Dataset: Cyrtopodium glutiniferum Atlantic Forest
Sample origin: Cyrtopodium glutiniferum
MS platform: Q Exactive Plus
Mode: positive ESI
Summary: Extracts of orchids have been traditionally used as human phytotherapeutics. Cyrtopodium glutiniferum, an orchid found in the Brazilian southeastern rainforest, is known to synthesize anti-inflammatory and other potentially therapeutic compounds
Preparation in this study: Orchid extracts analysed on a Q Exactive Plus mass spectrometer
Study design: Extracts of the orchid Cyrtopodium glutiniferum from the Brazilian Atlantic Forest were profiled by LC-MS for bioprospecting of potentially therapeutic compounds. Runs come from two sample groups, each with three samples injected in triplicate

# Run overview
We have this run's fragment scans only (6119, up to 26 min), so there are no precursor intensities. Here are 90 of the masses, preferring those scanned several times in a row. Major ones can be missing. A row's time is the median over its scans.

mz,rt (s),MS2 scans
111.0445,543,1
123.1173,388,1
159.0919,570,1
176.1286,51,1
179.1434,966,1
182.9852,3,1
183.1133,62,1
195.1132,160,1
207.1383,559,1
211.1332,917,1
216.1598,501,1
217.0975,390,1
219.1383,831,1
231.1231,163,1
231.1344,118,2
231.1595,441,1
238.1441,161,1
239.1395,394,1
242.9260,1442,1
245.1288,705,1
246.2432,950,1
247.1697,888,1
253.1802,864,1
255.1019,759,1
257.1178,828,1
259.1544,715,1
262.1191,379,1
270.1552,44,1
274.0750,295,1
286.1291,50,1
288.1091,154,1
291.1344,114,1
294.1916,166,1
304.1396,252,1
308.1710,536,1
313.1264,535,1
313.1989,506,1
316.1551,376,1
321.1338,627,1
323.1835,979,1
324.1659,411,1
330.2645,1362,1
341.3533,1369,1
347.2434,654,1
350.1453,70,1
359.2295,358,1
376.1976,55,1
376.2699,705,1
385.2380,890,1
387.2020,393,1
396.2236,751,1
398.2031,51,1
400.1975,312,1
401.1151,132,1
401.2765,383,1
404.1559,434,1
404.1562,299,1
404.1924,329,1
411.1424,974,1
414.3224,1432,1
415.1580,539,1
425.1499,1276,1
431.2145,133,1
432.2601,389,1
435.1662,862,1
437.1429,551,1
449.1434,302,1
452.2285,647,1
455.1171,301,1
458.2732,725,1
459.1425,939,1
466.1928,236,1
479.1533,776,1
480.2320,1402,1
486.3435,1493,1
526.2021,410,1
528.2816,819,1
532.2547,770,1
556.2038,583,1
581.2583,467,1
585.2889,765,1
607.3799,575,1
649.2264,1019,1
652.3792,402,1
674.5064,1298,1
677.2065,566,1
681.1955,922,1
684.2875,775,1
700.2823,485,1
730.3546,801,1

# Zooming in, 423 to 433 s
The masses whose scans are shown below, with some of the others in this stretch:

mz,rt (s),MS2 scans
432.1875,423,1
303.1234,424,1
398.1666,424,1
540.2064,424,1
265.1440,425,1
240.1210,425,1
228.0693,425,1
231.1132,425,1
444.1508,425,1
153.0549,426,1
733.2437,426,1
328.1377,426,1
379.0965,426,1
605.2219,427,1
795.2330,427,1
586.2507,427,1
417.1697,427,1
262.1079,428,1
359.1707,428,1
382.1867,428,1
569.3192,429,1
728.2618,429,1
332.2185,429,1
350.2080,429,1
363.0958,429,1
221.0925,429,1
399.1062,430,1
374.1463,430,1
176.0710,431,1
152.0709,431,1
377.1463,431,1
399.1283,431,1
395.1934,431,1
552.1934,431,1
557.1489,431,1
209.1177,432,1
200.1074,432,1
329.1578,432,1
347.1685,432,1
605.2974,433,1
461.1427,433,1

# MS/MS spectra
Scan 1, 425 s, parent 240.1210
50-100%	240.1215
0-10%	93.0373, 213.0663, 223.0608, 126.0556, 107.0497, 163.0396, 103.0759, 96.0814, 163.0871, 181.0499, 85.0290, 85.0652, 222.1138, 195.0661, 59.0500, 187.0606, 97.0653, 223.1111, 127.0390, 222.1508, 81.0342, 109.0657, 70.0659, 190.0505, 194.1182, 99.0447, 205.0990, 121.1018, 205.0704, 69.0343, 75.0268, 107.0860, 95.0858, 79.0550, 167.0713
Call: Fragments with one fitting formula: 163.0871 C9H11N2O+, 103.0759 C5H11O2+, 99.0447 C5H7O2+, 97.0653 C6H9O+, 96.0814 C6H10N+, 95.0858 C7H11+, 85.0652 C5H9O+, 85.0290 C4H5O2+, 70.0659 C4H8N+, 69.0343 C4H5O+, 59.0500 C3H7O+.

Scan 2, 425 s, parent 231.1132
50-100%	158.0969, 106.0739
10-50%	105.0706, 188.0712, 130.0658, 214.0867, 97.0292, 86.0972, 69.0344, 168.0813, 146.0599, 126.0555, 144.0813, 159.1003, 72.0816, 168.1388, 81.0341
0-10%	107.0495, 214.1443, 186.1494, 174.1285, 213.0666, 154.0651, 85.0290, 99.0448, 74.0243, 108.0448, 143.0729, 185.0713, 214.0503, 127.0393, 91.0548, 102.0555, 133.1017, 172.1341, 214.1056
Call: Likely Tetrahydroharman-3-carboxylic acid, CC1NC(C(=O)O)Cc2c1[nH]c1ccccc21 (C13H14N2O2, [M+H]+). Estimated probability 0.83.
Structure candidates for C13H14N2O2 [M+H]+, most likely first: Tetrahydroharman-3-carboxylic acid, CC1NC(C(=O)O)Cc2c1[nH]c1ccccc21: 83%; something else: 17%
Peak formulas, by exact mass: 69.0344 = C4H5O+; 72.0816 = C4H10N+; 74.0243 = C2H4NO2+; 81.0341 = C5H5O+; 85.0290 = C4H5O2+; 91.0548 = C7H7+; 97.0292 = C5H5O2+; 99.0448 = C5H7O2+; 102.0555 = C4H8NO2+; 105.0706 = C8H9+; 107.0495 = C7H7O+; 108.0448 = C6H6NO+; 126.0555 = C6H8NO2+; 130.0658 = C9H8N+ indolylmethyl (quinolinium); 133.1017 = C10H13+; 144.0813 = C10H10N+; 146.0599 = C9H8NO+; 154.0651 = C11H8N+; 158.0969 = C11H12N+; 168.0813 = C12H10N+; 185.0713 = C11H9N2O+; 188.0712 = C11H10NO2+; 214.0867 = C13H12NO2+

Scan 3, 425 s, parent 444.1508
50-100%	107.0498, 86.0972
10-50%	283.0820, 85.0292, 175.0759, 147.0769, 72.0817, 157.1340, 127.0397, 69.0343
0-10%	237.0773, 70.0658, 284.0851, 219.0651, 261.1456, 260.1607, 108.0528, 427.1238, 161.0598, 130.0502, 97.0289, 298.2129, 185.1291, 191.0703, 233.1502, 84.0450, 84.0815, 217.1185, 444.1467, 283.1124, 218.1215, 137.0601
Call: Fragments with one fitting formula: 157.1340 C8H17N2O+, 147.0769 C5H11N2O3+, 130.0502 C5H8NO3+, 127.0397 C6H7O3+, 107.0498 C7H7O+, 97.0289 C5H5O2+, 86.0972 C5H12N+, 85.0292 C4H5O2+, 72.0817 C4H10N+, 70.0658 C4H8N+, 69.0343 C4H5O+. Commonly read as 86.0972 (leucine or isoleucine immonium), though other structures fit.

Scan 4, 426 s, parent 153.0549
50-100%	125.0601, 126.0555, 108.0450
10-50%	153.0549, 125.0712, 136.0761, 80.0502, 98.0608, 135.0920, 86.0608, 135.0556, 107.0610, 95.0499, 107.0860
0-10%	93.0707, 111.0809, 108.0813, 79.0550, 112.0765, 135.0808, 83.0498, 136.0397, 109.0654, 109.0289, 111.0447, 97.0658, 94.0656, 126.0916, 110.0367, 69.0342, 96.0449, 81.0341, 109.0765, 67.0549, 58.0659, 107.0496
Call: Likely formula C8H8O3 ([M+H]+, ion C8H9O3+). Much of the strong signal is not assigned to this ion.

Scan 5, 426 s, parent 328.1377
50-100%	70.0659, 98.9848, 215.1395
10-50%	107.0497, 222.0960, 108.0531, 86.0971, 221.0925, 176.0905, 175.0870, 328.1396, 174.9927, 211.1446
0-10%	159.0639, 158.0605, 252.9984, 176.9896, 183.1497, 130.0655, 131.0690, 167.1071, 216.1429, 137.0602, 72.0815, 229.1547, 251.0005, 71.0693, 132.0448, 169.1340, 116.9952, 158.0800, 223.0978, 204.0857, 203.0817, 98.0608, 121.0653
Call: Fragments with one fitting formula: 158.0605 C10H8NO+, 130.0655 C9H8N+, 107.0497 C7H7O+, 86.0971 C5H12N+, 70.0659 C4H8N+. Commonly read as 86.0971 (leucine or isoleucine immonium), 70.0659 (proline immonium), though other structures fit.

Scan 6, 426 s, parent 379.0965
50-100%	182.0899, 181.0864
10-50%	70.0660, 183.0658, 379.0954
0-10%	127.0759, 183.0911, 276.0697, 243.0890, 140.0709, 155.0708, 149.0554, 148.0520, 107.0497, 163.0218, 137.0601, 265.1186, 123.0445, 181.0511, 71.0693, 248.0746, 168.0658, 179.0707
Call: Fragments with one fitting formula: 127.0759 C7H11O2+, 70.0660 C4H8N+. Commonly read as 70.0660 (proline immonium), though other structures fit.

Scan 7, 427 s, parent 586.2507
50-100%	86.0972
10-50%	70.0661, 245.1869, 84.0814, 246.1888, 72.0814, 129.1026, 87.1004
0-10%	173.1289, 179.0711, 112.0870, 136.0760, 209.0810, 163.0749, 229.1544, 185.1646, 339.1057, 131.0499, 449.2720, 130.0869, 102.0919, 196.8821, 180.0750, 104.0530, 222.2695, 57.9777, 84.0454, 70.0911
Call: Ion formula C27H40NO13+; adduct and structure open. This scan alone may not settle the call. Estimated probability 0.98.
Peak formulas, by exact mass: 131.0499 = C9H7O+; 179.0711 = C10H11O3+; 209.0810 = C11H13O4+

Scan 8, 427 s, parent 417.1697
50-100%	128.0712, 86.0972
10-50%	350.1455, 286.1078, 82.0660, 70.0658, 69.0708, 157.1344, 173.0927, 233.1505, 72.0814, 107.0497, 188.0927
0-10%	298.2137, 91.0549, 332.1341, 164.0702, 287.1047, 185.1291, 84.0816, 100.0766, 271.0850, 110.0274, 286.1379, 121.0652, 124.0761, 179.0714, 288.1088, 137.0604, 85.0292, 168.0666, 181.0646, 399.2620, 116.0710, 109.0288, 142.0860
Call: Fragments with one fitting formula: 173.0927 C7H13N2O3+, 157.1344 C8H17N2O+, 128.0712 C6H10NO2+, 107.0497 C7H7O+, 91.0549 C7H7+, 86.0972 C5H12N+, 82.0660 C5H8N+, 72.0814 C4H10N+, 70.0658 C4H8N+, 69.0708 C5H9+. Commonly read as 86.0972 (leucine or isoleucine immonium), 70.0658 (proline immonium), though other structures fit.

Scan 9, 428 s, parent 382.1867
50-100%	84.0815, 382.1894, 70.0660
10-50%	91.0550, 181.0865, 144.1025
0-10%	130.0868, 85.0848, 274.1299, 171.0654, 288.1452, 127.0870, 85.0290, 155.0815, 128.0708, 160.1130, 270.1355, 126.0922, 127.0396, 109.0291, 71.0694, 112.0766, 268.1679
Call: Ion formula probably C19H28NO7+. Estimated probability 0.67.
Peak formulas, by exact mass: 70.0660 = C4H8N+; 84.0815 = C5H10N+; 91.0550 = C7H7+; 130.0868 = C6H12NO2+; 144.1025 = C7H14NO2+; 171.0654 = C8H11O4+; 181.0865 = C10H13O3+; 274.1299 = C12H20NO6+; 288.1452 = C13H22NO6+; 382.1894 = precursor

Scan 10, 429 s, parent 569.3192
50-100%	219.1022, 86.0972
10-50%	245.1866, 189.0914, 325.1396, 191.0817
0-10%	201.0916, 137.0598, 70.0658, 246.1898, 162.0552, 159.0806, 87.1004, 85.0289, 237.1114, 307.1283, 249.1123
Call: Fragments with one fitting formula: 86.0972 C5H12N+, 70.0658 C4H8N+. Commonly read as 86.0972 (leucine or isoleucine immonium), though other structures fit.

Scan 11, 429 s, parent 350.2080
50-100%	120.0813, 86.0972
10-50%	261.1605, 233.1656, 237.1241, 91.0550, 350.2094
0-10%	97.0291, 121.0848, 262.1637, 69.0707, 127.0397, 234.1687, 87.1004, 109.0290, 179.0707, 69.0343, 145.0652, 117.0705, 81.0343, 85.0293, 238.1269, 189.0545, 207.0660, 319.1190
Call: Tentatively Ile-Phe-Ala, CCC(C)C(N)C(=O)NC(Cc1ccccc1)C(=O)NC(C)C(=O)O or a related isomer (C18H27N3O4, [M+H]+). Estimated probability 0.52.
Structure candidates for C18H27N3O4 [M+H]+, most likely first: Ile-Phe-Ala, CCC(C)C(N)C(=O)NC(Cc1ccccc1)C(=O)NC(C)C(=O)O: 29%; something else: 71%
Peak formulas, by exact mass: 69.0343 = C4H5O+; 69.0707 = C5H9+; 86.0972 = C5H12N+; 91.0550 = C7H7+; 97.0291 = C5H5O2+; 109.0290 = C6H5O2+; 120.0813 = C8H10N+; 127.0397 = C6H7O3+; 145.0652 = C10H9O+; 179.0707 = C10H11O3+; 233.1656 = C14H21N2O+; 237.1241 = C12H17N2O3+; 261.1605 = C15H21N2O2+; 350.2094 = precursor

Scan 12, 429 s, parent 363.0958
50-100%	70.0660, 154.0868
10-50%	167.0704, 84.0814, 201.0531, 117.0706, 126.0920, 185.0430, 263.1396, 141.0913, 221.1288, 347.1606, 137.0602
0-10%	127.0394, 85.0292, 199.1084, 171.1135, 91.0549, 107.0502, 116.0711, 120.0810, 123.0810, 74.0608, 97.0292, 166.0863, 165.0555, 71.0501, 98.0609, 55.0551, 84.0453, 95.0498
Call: Fragments with one fitting formula: 171.1135 C8H15N2O2+, 154.0868 C8H12NO2+, 141.0913 C8H13O2+, 127.0394 C6H7O3+, 126.0920 C7H12NO+, 123.0810 C8H11O+, 120.0810 C8H10N+, 117.0706 C9H9+, 116.0711 C5H10NO2+, 107.0502 C7H7O+, 97.0292 C5H5O2+, 91.0549 C7H7+, 85.0292 C4H5O2+, 84.0814 C5H10N+, 74.0608 C3H8NO+, 70.0660 C4H8N+. Commonly read as 84.0814 (lysine or pipecolate immonium), 70.0660 (proline immonium), though other structures fit.

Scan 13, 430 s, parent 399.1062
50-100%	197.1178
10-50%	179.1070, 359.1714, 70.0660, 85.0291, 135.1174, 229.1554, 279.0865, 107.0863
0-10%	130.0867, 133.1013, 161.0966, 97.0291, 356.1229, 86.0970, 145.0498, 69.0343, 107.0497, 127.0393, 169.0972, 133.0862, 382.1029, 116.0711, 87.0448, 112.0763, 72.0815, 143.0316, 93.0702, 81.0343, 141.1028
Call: Fragments with one fitting formula: 161.0966 C11H13O+, 135.1174 C10H15+, 130.0867 C6H12NO2+, 127.0393 C6H7O3+, 107.0863 C8H11+, 107.0497 C7H7O+, 97.0291 C5H5O2+, 86.0970 C5H12N+, 85.0291 C4H5O2+, 70.0660 C4H8N+, 69.0343 C4H5O+. Commonly read as 70.0660 (proline immonium), though other structures fit.

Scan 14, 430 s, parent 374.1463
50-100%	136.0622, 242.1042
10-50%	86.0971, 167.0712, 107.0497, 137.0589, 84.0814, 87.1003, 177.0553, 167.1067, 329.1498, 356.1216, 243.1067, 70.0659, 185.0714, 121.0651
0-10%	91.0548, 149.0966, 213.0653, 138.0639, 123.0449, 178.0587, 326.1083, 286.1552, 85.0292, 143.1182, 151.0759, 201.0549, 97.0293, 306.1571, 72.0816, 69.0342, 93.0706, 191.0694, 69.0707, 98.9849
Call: Formula candidates: C17H20N5O5+, score 0.23. Neutral losses: C5H8O4 to 242.1042. Fragments with one fitting formula: 149.0966 C10H13O+, 136.0622 C5H6N5+, 121.0651 C8H9O+, 107.0497 C7H7O+, 91.0548 C7H7+, 86.0971 C5H12N+, 84.0814 C5H10N+, 70.0659 C4H8N+. Commonly read as 136.0622 (protonated adenine), 86.0971 (leucine or isoleucine immonium), 84.0814 (lysine or pipecolate immonium), though other structures fit.

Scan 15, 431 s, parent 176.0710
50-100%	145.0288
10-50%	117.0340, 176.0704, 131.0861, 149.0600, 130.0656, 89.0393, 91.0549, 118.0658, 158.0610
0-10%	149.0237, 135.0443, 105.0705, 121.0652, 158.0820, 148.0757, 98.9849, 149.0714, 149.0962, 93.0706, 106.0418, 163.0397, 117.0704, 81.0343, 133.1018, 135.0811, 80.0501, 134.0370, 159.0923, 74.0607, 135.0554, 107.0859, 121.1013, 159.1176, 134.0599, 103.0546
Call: [M+H-H2O]+ of C10H11NO3; probably Ferulamide, COc1cc(C=CC(N)=O)ccc1O or a near isomer. Estimated probability 0.76.
Structure candidates for C10H11NO3 [M+H-H2O]+, most likely first: Ferulamide, COc1cc(C=CC(N)=O)ccc1O: 12%; something else: 88%
Peak formulas, by exact mass: 80.0501 = C5H6N+; 81.0343 = C5H5O+; 89.0393 = C7H5+; 91.0549 = C7H7+; 93.0706 = C7H9+; 105.0705 = C8H9+; 117.0340 = C8H5O+; 117.0704 = C9H9+; 118.0658 = C8H8N+; 121.0652 = C8H9O+; 130.0656 = C9H8N+; 135.0443 = C8H7O2+; 145.0288 = C9H5O2+; 148.0757 = C9H10NO+; 149.0600 = C9H9O2+; 158.0610 = C10H8NO+; 176.0704 = precursor

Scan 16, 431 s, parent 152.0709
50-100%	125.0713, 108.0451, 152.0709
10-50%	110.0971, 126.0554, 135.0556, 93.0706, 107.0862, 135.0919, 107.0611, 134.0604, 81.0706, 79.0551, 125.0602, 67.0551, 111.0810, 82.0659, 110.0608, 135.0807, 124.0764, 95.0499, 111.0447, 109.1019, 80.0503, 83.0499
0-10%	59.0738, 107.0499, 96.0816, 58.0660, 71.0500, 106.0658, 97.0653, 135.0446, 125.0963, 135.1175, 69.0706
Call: Ion formula C8H10NO2+; adduct and structure open. Estimated probability 0.99.
Peak formulas, by exact mass: 67.0551 = C5H7+; 69.0706 = C5H9+; 71.0500 = C4H7O+; 79.0551 = C6H7+; 80.0503 = C5H6N+; 81.0706 = C6H9+; 82.0659 = C5H8N+; 83.0499 = C5H7O+; 93.0706 = C7H9+; 95.0499 = C6H7O+; 96.0816 = C6H10N+; 97.0653 = C6H9O+; 106.0658 = C7H8N+; 107.0499 = C7H7O+; 108.0451 = C6H6NO+; 110.0608 = C6H8NO+; 111.0447 = C6H7O2+; 124.0764 = C7H10NO+; 125.0602 = C7H9O2+; 126.0554 = C6H8NO2+; 134.0604 = C8H8NO+; 135.0446 = C8H7O2+; 152.0709 = precursor

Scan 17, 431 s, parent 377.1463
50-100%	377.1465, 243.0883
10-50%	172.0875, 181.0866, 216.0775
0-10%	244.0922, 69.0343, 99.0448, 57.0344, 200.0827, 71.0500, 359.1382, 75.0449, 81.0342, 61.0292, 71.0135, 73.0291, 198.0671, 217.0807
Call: [M+H]+, C17H20N4O6, Cc1cc2nc3c(=O)[nH]c(=O)nc-3n(CC(O)C(O)C(O)CO)c2cc1C, Riboflavin [level 2] A positional isomer or stereoisomer could give the same spectrum.
Peak formulas, by exact mass: 57.0344 = C3H5O+; 61.0292 = C2H5O2+; 69.0343 = C4H5O+; 71.0135 = C3H3O2+; 71.0500 = C4H7O+; 73.0291 = C3H5O2+; 75.0449 = C3H7O2+; 81.0342 = C5H5O+; 99.0448 = C5H7O2+; 172.0875 = C10H10N3+; 198.0671 = C11H8N3O+; 200.0827 = C11H10N3O+; 216.0775 = C11H10N3O2+; 377.1465 = precursor

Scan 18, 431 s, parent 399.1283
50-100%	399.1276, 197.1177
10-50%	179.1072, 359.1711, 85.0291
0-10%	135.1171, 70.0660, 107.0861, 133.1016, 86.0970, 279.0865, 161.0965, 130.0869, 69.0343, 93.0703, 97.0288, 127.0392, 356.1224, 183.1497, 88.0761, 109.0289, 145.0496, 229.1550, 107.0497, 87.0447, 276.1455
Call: Elutes with scan 17, and the two masses fit one molecule, C17H20N4O6, as [M+H]+ there and [M+Na]+ here. [M+Na]+ of C17H20N4O6; best candidate, uncertain: Riboflavin, Cc1cc2nc3c(=O)[nH]c(=O)nc-3n(CC(O)C(O)C(O)CO)c2cc1C. Estimated probability 0.62. Likely class: Pteridines and derivatives. Another ion of the same compound would help confirm this.
Peak formulas, by exact mass: 69.0343 = C4H5O+; 70.0660 = C4H8N+; 85.0291 = C4H5O2+; 86.0970 = C5H12N+; 93.0703 = C7H9+; 107.0861 = C8H11+; 130.0869 = C6H12NO2+; 133.1016 = C10H13+; 135.1171 = C10H15+; 161.0965 = C11H13O+; 179.1072 = C11H15O2+; 197.1177 = C11H17O3+; 279.0865 = C13H12N4NaO2+; 399.1276 = precursor

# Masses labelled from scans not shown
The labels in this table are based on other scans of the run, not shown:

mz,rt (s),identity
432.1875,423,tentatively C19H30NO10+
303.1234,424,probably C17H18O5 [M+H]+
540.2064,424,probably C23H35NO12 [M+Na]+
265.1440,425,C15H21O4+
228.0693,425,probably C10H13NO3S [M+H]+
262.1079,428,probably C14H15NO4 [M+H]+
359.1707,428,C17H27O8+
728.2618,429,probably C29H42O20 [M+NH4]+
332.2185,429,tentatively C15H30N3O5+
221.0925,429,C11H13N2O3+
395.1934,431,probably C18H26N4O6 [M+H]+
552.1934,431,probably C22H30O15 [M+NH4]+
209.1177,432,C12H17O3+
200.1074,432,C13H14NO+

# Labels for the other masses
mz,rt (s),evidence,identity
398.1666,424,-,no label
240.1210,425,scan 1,no label
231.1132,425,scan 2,"likely Tetrahydroharman-3-carboxylic acid, C13H14N2O2 [M+H]+"
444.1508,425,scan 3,no label
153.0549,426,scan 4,probably C8H8O3 [M+H]+ (the spectrum may be mixed)
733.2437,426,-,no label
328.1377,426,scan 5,no label
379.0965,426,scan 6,no label
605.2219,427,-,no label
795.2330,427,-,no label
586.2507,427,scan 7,probably C27H40NO13+
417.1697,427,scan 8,no label
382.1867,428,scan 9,tentatively C19H28NO7+
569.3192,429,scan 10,no label
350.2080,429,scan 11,"tentatively Ile-Phe-Ala or an isomer, C18H27N3O4 [M+H]+"
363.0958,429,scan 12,no label
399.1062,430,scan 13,no label
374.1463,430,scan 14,no label
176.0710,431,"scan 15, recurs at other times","likely Ferulamide or an isomer, C10H11NO3 [M+H-H2O]+ (perhaps background, or a peak's tail)"
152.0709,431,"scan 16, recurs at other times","C8H10NO2+ (perhaps background, or a peak's tail)"
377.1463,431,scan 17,"putatively Riboflavin, C17H20N4O6 [M+H]+"
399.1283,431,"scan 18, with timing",probably [M+Na]+ of the molecule that gives 377.1463 (putatively Riboflavin)
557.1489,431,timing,probably [M+Na]+ of the molecule that gives 552.1934 (C22H30O15)
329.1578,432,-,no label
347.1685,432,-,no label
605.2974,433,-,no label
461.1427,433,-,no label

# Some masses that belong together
- At 431 s, 2 masses probably come from one molecule, putatively Riboflavin (C17H20N4O6): 377.1463 [M+H]+ and 399.1283 [M+Na]+.
- At 431 s, 2 masses probably come from one molecule, C22H30O15: 552.1934 [M+NH4]+ and 557.1489 [M+Na]+.